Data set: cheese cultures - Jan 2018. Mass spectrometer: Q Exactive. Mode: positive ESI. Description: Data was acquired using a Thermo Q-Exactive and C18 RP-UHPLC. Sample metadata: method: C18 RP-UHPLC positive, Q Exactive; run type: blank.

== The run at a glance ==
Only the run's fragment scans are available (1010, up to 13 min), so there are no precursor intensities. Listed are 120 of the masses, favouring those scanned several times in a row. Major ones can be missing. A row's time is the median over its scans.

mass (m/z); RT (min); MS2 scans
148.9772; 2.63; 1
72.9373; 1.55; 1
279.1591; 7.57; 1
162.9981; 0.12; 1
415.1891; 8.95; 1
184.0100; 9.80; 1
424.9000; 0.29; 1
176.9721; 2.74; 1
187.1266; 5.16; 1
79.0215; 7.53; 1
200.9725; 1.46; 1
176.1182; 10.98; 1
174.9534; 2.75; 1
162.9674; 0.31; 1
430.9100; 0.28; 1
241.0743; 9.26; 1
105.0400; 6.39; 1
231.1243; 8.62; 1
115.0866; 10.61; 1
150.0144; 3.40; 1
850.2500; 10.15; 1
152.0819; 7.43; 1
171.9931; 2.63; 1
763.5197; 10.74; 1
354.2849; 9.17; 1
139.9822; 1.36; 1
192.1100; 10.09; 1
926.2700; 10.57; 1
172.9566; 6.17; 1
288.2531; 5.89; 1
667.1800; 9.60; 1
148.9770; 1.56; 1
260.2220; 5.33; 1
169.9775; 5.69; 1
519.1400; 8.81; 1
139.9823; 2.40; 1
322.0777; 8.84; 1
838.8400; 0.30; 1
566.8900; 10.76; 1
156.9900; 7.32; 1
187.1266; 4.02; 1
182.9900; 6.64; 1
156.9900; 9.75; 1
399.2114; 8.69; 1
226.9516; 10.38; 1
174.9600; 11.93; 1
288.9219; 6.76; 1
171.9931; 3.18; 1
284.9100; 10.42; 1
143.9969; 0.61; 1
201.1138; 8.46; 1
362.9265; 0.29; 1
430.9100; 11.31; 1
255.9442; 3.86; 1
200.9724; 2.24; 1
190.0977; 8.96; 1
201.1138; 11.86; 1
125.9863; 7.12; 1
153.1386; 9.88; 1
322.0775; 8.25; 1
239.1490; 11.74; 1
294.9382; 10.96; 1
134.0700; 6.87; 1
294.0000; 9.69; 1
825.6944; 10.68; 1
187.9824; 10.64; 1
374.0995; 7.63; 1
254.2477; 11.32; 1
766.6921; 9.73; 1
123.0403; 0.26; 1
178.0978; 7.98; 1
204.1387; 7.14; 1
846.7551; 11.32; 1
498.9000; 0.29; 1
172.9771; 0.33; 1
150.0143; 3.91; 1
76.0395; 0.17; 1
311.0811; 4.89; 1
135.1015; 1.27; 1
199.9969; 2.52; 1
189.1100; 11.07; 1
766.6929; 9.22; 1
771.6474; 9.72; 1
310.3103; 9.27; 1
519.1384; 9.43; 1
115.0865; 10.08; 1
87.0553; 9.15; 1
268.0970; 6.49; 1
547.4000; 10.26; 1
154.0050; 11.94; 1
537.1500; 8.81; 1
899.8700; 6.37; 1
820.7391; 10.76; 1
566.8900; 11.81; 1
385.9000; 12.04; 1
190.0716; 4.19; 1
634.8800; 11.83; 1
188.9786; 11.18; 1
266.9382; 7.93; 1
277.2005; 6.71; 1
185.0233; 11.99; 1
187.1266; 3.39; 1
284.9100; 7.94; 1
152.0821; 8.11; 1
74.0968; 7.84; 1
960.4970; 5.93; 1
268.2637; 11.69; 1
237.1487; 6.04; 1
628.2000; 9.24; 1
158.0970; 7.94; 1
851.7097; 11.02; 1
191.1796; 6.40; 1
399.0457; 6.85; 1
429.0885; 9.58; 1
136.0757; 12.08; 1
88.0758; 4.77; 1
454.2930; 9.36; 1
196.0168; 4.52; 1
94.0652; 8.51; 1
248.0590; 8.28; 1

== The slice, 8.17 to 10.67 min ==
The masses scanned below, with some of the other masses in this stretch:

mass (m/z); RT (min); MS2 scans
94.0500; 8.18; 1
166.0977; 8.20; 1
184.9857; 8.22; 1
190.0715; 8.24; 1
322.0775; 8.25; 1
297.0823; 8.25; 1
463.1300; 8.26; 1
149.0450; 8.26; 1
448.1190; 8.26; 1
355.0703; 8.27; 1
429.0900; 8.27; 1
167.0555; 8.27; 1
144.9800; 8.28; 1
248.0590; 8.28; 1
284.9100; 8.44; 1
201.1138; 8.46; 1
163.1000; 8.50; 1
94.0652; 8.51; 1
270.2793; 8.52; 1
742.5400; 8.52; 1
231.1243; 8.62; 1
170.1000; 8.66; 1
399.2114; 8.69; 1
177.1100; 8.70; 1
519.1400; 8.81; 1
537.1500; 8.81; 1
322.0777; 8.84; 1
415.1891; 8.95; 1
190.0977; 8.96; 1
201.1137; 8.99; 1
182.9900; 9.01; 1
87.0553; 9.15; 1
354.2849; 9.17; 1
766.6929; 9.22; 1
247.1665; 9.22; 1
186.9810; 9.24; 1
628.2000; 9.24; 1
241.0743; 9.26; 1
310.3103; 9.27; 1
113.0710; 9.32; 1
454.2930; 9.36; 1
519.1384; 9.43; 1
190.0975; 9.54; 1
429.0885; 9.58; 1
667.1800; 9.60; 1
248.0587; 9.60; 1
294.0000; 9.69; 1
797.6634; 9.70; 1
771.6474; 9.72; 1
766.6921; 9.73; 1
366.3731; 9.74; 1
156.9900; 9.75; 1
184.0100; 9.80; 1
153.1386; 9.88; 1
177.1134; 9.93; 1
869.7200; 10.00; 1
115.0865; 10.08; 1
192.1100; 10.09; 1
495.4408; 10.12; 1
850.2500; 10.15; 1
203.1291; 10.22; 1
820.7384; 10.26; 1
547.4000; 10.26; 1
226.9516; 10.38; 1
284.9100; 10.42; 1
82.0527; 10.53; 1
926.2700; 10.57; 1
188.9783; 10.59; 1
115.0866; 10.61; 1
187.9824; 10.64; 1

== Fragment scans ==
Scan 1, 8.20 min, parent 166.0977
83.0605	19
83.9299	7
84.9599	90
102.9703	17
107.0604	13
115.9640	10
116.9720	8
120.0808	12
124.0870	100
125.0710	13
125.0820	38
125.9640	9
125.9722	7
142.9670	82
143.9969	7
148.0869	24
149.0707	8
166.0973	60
Likely formula C8H11N3O ([M+H]+, ion C8H12N3O+).

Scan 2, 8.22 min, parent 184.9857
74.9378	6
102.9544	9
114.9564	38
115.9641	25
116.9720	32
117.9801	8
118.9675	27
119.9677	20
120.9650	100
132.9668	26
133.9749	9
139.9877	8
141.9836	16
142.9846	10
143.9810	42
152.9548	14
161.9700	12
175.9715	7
Reads as inorganic or metal-containing ion.

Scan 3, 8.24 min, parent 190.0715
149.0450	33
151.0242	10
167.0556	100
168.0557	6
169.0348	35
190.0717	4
Reads as siloxane background ion.

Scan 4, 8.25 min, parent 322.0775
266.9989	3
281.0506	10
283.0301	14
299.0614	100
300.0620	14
Reads as siloxane background ion.

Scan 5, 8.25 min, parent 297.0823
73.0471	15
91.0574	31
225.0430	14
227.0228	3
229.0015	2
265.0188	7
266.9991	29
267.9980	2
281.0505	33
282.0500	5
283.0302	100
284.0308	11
Likely iron adduct ion: FeC10H25O4S+.

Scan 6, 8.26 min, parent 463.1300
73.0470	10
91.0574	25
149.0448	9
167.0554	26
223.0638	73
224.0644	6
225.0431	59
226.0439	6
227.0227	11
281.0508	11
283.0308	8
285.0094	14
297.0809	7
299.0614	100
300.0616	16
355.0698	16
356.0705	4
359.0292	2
Level 2: C23H25F3N2O5S | [M+H-2H2O]+ | CC1CN(c2ccc(OC(F)(F)F)cc2)CC(C)N1S(=O)(=O)c1cccc2c1CC(C(=O)O)C2.
Assigned peaks: 359.0292: C17H9F2N2O3S+ | 297.0809: C20H10FN2+ | 91.0574: C4H11S+

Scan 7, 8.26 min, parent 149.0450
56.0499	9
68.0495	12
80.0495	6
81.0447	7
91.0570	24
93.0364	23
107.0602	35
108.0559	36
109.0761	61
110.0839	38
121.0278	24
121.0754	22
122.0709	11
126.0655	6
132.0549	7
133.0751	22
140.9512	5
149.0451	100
Tentative composition C6H5N4O+. This ion alone may not settle the call.

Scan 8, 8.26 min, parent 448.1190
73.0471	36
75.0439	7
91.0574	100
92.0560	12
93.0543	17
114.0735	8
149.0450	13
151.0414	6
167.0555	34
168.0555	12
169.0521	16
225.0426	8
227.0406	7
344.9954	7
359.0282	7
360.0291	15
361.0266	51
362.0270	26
Reads as metal adduct ion. This scan alone may not settle the call.

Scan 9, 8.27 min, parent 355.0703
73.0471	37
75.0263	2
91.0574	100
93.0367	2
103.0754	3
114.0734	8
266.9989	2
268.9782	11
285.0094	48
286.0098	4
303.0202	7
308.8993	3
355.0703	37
Reads as siloxane background ion.

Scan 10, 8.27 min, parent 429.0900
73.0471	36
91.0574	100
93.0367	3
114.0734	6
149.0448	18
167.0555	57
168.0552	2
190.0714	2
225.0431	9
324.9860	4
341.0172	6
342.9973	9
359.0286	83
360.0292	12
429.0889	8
Reads as siloxane background ion.

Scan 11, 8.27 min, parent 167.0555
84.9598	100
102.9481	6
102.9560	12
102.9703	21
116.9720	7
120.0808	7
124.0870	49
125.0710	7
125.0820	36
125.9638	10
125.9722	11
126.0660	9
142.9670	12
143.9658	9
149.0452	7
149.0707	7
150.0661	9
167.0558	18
Likely formula C6H6N4O2 ([M+H]+, ion C6H7N4O2+). Some main peaks are unassigned, so the spectrum may be mixed.

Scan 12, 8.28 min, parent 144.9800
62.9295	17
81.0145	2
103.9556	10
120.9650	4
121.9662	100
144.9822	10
Reads as inorganic or metal-containing ion. This scan alone may not settle the call.

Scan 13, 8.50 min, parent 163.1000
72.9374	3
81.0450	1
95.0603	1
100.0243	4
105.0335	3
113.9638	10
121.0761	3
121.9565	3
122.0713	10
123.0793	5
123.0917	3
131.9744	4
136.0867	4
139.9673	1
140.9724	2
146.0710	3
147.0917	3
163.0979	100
Small ions: 81.0450 C4H5N2+. Formula: undetermined. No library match.

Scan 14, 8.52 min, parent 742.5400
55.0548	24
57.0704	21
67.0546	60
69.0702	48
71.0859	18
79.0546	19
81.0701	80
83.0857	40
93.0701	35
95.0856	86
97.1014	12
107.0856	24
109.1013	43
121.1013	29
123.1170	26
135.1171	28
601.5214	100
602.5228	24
PE 36:3, C41H76NO8P, [M+H]+; phosphatidylethanolamine by its class-specific fragments.
Assigned peaks: 601.5214: C39H69O4+ | 135.1171: C10H15+ | 123.1170: C9H15+ | 121.1013: C9H13+ | 109.1013: C8H13+ | 107.0856: C8H11+ | 97.1014: C7H13+ | 95.0856: C7H11+ | 93.0701: C7H9+ | 83.0857: C6H11+ | 81.0701: C6H9+ | 79.0546: C6H7+ | 71.0859: C5H11+ | 69.0702: C5H9+ | 67.0546: C5H7+ | 57.0704: C4H9+ | 55.0548: C4H7+

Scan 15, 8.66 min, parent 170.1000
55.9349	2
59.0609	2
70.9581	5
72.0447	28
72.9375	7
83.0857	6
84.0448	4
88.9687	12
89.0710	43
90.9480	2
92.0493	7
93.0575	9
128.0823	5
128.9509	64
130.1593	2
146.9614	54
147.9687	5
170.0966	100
Small ions: 89.0710 C3H9N2O+, 83.0857 C6H11+. Formula: undetermined. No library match.

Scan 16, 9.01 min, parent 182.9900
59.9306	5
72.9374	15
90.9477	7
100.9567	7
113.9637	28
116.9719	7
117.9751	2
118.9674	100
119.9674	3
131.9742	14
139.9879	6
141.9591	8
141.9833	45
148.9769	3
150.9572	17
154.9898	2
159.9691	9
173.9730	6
Reads as inorganic or metal-containing ion.

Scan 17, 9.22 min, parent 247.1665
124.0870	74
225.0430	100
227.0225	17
Tentative composition C12H19N6+. The call may need more than this one scan. Some main peaks are unassigned, so the spectrum may be mixed.

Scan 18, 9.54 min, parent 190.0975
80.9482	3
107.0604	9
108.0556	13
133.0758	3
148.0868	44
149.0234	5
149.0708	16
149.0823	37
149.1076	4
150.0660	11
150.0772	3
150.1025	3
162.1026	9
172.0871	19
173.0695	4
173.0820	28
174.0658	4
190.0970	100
The ion is C10H12N3O+.
Assigned peaks: 190.0970: C10H12N3O+ precursor | 174.0658: C9H8N3O+ (CH4 lost) | 172.0871: C10H10N3+ (H2O lost) | 162.1026: C9H12N3+ (CO lost) | 150.0660: C7H8N3O+ (C3H4 lost) | 149.0708: C8H9N2O+ (C2H3N lost) | 148.0868: C8H10N3+ (C2H2O lost) | 133.0758: C8H9N2+ (C2H3NO lost) | 108.0556: C5H6N3+ (C5H6O lost) | 107.0604: C6H7N2+ (C4H5NO lost)

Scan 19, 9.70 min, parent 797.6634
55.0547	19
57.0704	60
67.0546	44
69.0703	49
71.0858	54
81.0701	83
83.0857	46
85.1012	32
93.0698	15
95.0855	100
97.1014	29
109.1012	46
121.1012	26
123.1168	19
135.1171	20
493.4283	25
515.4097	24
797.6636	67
Likely formula C49H90O6 ([M+Na]+, ion C49H90NaO6+). Class: Glycerolipids.
Assigned peaks: 797.6636: C49H90NaO6+ precursor | 493.4283: C31H57O4+ | 135.1171: C10H15+ | 123.1168: C9H15+ | 121.1012: C9H13+ | 109.1012: C8H13+ | 97.1014: C7H13+ | 95.0855: C7H11+ | 93.0698: C7H9+ | 85.1012: C6H13+ | 83.0857: C6H11+ | 81.0701: C6H9+ | 71.0858: C5H11+ | 69.0703: C5H9+ | 67.0546: C5H7+ | 57.0704: C4H9+ | 55.0547: C4H7+

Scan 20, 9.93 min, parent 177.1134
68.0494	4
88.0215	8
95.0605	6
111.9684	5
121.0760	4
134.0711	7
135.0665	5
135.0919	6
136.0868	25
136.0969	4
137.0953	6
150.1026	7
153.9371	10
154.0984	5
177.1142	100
The ion is C9H13N4+.
Assigned peaks: 177.1142: C9H13N4+ precursor | 150.1026: C8H12N3+ (HCN lost) | 137.0953: C7H11N3+• | 136.0868: C7H10N3+ (C2H3N lost) | 135.0919: C8H11N2+ (CH2N2 lost) | 135.0665: C6H7N4+ (C3H6 lost) | 134.0711: C7H8N3+ (C2H5N lost) | 121.0760: C7H9N2+ (C2H4N2 lost) | 95.0605: C5H7N2+ (C4H6N2 lost) | 68.0494: C4H6N+

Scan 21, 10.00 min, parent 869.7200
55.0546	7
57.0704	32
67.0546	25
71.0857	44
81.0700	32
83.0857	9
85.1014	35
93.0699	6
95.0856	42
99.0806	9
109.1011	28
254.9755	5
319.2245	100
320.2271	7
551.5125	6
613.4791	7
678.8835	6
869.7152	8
Tentative composition C53H98NaO7+.
Assigned peaks: 869.7152: C53H98NaO7+ precursor | 613.4791: C37H66NaO5+ | 319.2245: C18H32NaO3+ | 109.1011: C8H13+ | 99.0806: C6H11O+ | 95.0856: C7H11+ | 93.0699: C7H9+ | 85.1014: C6H13+ | 83.0857: C6H11+ | 81.0700: C6H9+ | 71.0857: C5H11+ | 67.0546: C5H7+ | 57.0704: C4H9+ | 55.0546: C4H7+

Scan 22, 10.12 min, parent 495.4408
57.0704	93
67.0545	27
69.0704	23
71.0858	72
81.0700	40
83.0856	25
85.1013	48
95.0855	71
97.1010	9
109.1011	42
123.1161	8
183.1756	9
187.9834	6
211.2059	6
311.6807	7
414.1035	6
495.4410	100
The ion is C31H59O4+. Class: Glycerolipids.
Assigned peaks: 495.4410: C31H59O4+ precursor | 211.2059: C14H27O+ | 123.1161: C9H15+ | 109.1011: C8H13+ | 97.1010: C7H13+ | 95.0855: C7H11+ | 85.1013: C6H13+ | 83.0856: C6H11+ | 81.0700: C6H9+ | 71.0858: C5H11+ | 69.0704: C5H9+ | 67.0545: C5H7+ | 57.0704: C4H9+

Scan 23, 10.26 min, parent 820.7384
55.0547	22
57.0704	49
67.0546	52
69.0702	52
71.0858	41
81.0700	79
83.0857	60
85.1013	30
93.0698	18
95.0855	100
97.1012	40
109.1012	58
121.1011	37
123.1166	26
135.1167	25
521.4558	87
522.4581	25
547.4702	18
Likely formula C51H94O6 ([M+NH4]+, ion C51H98NO6+). Class: Glycerolipids.
Assigned peaks: 547.4702: C35H63O4+ | 521.4558: C33H61O4+ | 135.1167: C10H15+ | 123.1166: C9H15+ | 121.1011: C9H13+ | 109.1012: C8H13+ | 97.1012: C7H13+ | 95.0855: C7H11+ | 93.0698: C7H9+ | 85.1013: C6H13+ | 83.0857: C6H11+ | 81.0700: C6H9+ | 71.0858: C5H11+ | 69.0702: C5H9+ | 67.0546: C5H7+ | 57.0704: C4H9+ | 55.0547: C4H7+

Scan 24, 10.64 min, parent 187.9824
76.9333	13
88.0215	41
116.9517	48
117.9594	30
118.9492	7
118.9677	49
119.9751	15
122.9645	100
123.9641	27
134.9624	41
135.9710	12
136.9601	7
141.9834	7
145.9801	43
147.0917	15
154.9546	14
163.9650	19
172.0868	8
Reads as inorganic or metal-containing ion.

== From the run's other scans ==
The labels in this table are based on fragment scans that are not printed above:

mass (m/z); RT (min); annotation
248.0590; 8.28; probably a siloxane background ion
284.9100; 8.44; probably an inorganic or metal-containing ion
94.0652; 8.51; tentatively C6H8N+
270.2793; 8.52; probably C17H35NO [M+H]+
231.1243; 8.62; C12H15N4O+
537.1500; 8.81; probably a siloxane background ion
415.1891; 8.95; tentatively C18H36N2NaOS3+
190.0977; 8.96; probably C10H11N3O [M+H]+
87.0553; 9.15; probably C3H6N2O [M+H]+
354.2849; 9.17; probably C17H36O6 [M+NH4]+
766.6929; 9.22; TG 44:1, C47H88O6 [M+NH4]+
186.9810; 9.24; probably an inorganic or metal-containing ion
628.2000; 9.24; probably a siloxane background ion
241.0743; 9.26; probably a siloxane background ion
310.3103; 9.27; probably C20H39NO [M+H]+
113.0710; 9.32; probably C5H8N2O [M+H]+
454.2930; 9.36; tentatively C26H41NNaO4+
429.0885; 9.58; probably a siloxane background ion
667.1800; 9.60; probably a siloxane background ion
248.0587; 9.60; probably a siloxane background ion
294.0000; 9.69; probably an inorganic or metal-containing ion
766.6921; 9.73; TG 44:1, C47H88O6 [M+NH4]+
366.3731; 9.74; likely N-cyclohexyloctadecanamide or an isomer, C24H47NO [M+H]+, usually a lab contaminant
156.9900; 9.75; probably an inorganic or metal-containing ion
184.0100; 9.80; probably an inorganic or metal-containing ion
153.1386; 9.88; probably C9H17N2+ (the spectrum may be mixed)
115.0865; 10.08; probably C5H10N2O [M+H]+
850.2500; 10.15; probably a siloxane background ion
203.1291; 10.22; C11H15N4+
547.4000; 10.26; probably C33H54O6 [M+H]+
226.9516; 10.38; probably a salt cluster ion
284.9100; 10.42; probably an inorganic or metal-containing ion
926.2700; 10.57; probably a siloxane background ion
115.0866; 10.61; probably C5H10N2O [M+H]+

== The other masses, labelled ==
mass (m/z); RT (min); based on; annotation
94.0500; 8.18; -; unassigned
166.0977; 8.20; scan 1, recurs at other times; probably C8H11N3O [M+H]+ (perhaps background, or a peak's tail)
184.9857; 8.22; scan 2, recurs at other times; probably an inorganic or metal-containing ion (perhaps background, or a peak's tail)
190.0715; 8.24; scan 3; probably a siloxane background ion
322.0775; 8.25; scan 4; probably a siloxane background ion
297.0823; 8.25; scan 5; probably an iron adduct ion
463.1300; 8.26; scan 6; putatively CC1CN(c2ccc(OC(F)(F)F)cc2)CC(C)N1S(=O)(=O)c1cccc2c1CC(C(=O)O)C2, C23H25F3N2O5S [M+H-2H2O]+
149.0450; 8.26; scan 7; tentatively C6H5N4O+
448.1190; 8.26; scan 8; probably a metal adduct ion
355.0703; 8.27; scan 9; probably a siloxane background ion
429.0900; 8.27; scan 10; probably a siloxane background ion
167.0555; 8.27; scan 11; probably C6H6N4O2 [M+H]+ (the spectrum may be mixed)
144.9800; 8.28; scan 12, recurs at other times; probably an inorganic or metal-containing ion (perhaps background, or a peak's tail)
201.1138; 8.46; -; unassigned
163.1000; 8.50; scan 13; unassigned
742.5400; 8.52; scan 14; PE 36:3, C41H76NO8P [M+H]+
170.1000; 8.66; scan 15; unassigned
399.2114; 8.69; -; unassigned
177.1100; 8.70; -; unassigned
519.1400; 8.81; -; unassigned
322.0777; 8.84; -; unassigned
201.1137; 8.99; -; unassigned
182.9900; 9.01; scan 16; probably an inorganic or metal-containing ion
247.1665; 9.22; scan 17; tentatively C12H19N6+ (the spectrum may be mixed)
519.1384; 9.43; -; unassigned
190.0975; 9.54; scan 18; C10H12N3O+
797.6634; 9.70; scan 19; probably C49H90O6 [M+Na]+
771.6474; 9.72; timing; probably [M+Na]+ of the molecule that gives 766.6921 (TG 44:1)
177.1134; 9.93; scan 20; C9H13N4+
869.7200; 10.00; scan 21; tentatively C53H98NaO7+
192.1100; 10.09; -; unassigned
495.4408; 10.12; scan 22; C31H59O4+
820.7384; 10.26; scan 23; probably C51H94O6 [M+NH4]+
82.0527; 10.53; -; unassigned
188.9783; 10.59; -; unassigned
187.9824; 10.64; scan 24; probably an inorganic or metal-containing ion

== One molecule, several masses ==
- At 9.73 min, 2 masses probably come from one molecule, TG 44:1 (C47H88O6): 766.6921 [M+NH4]+ and 771.6474 [M+Na]+.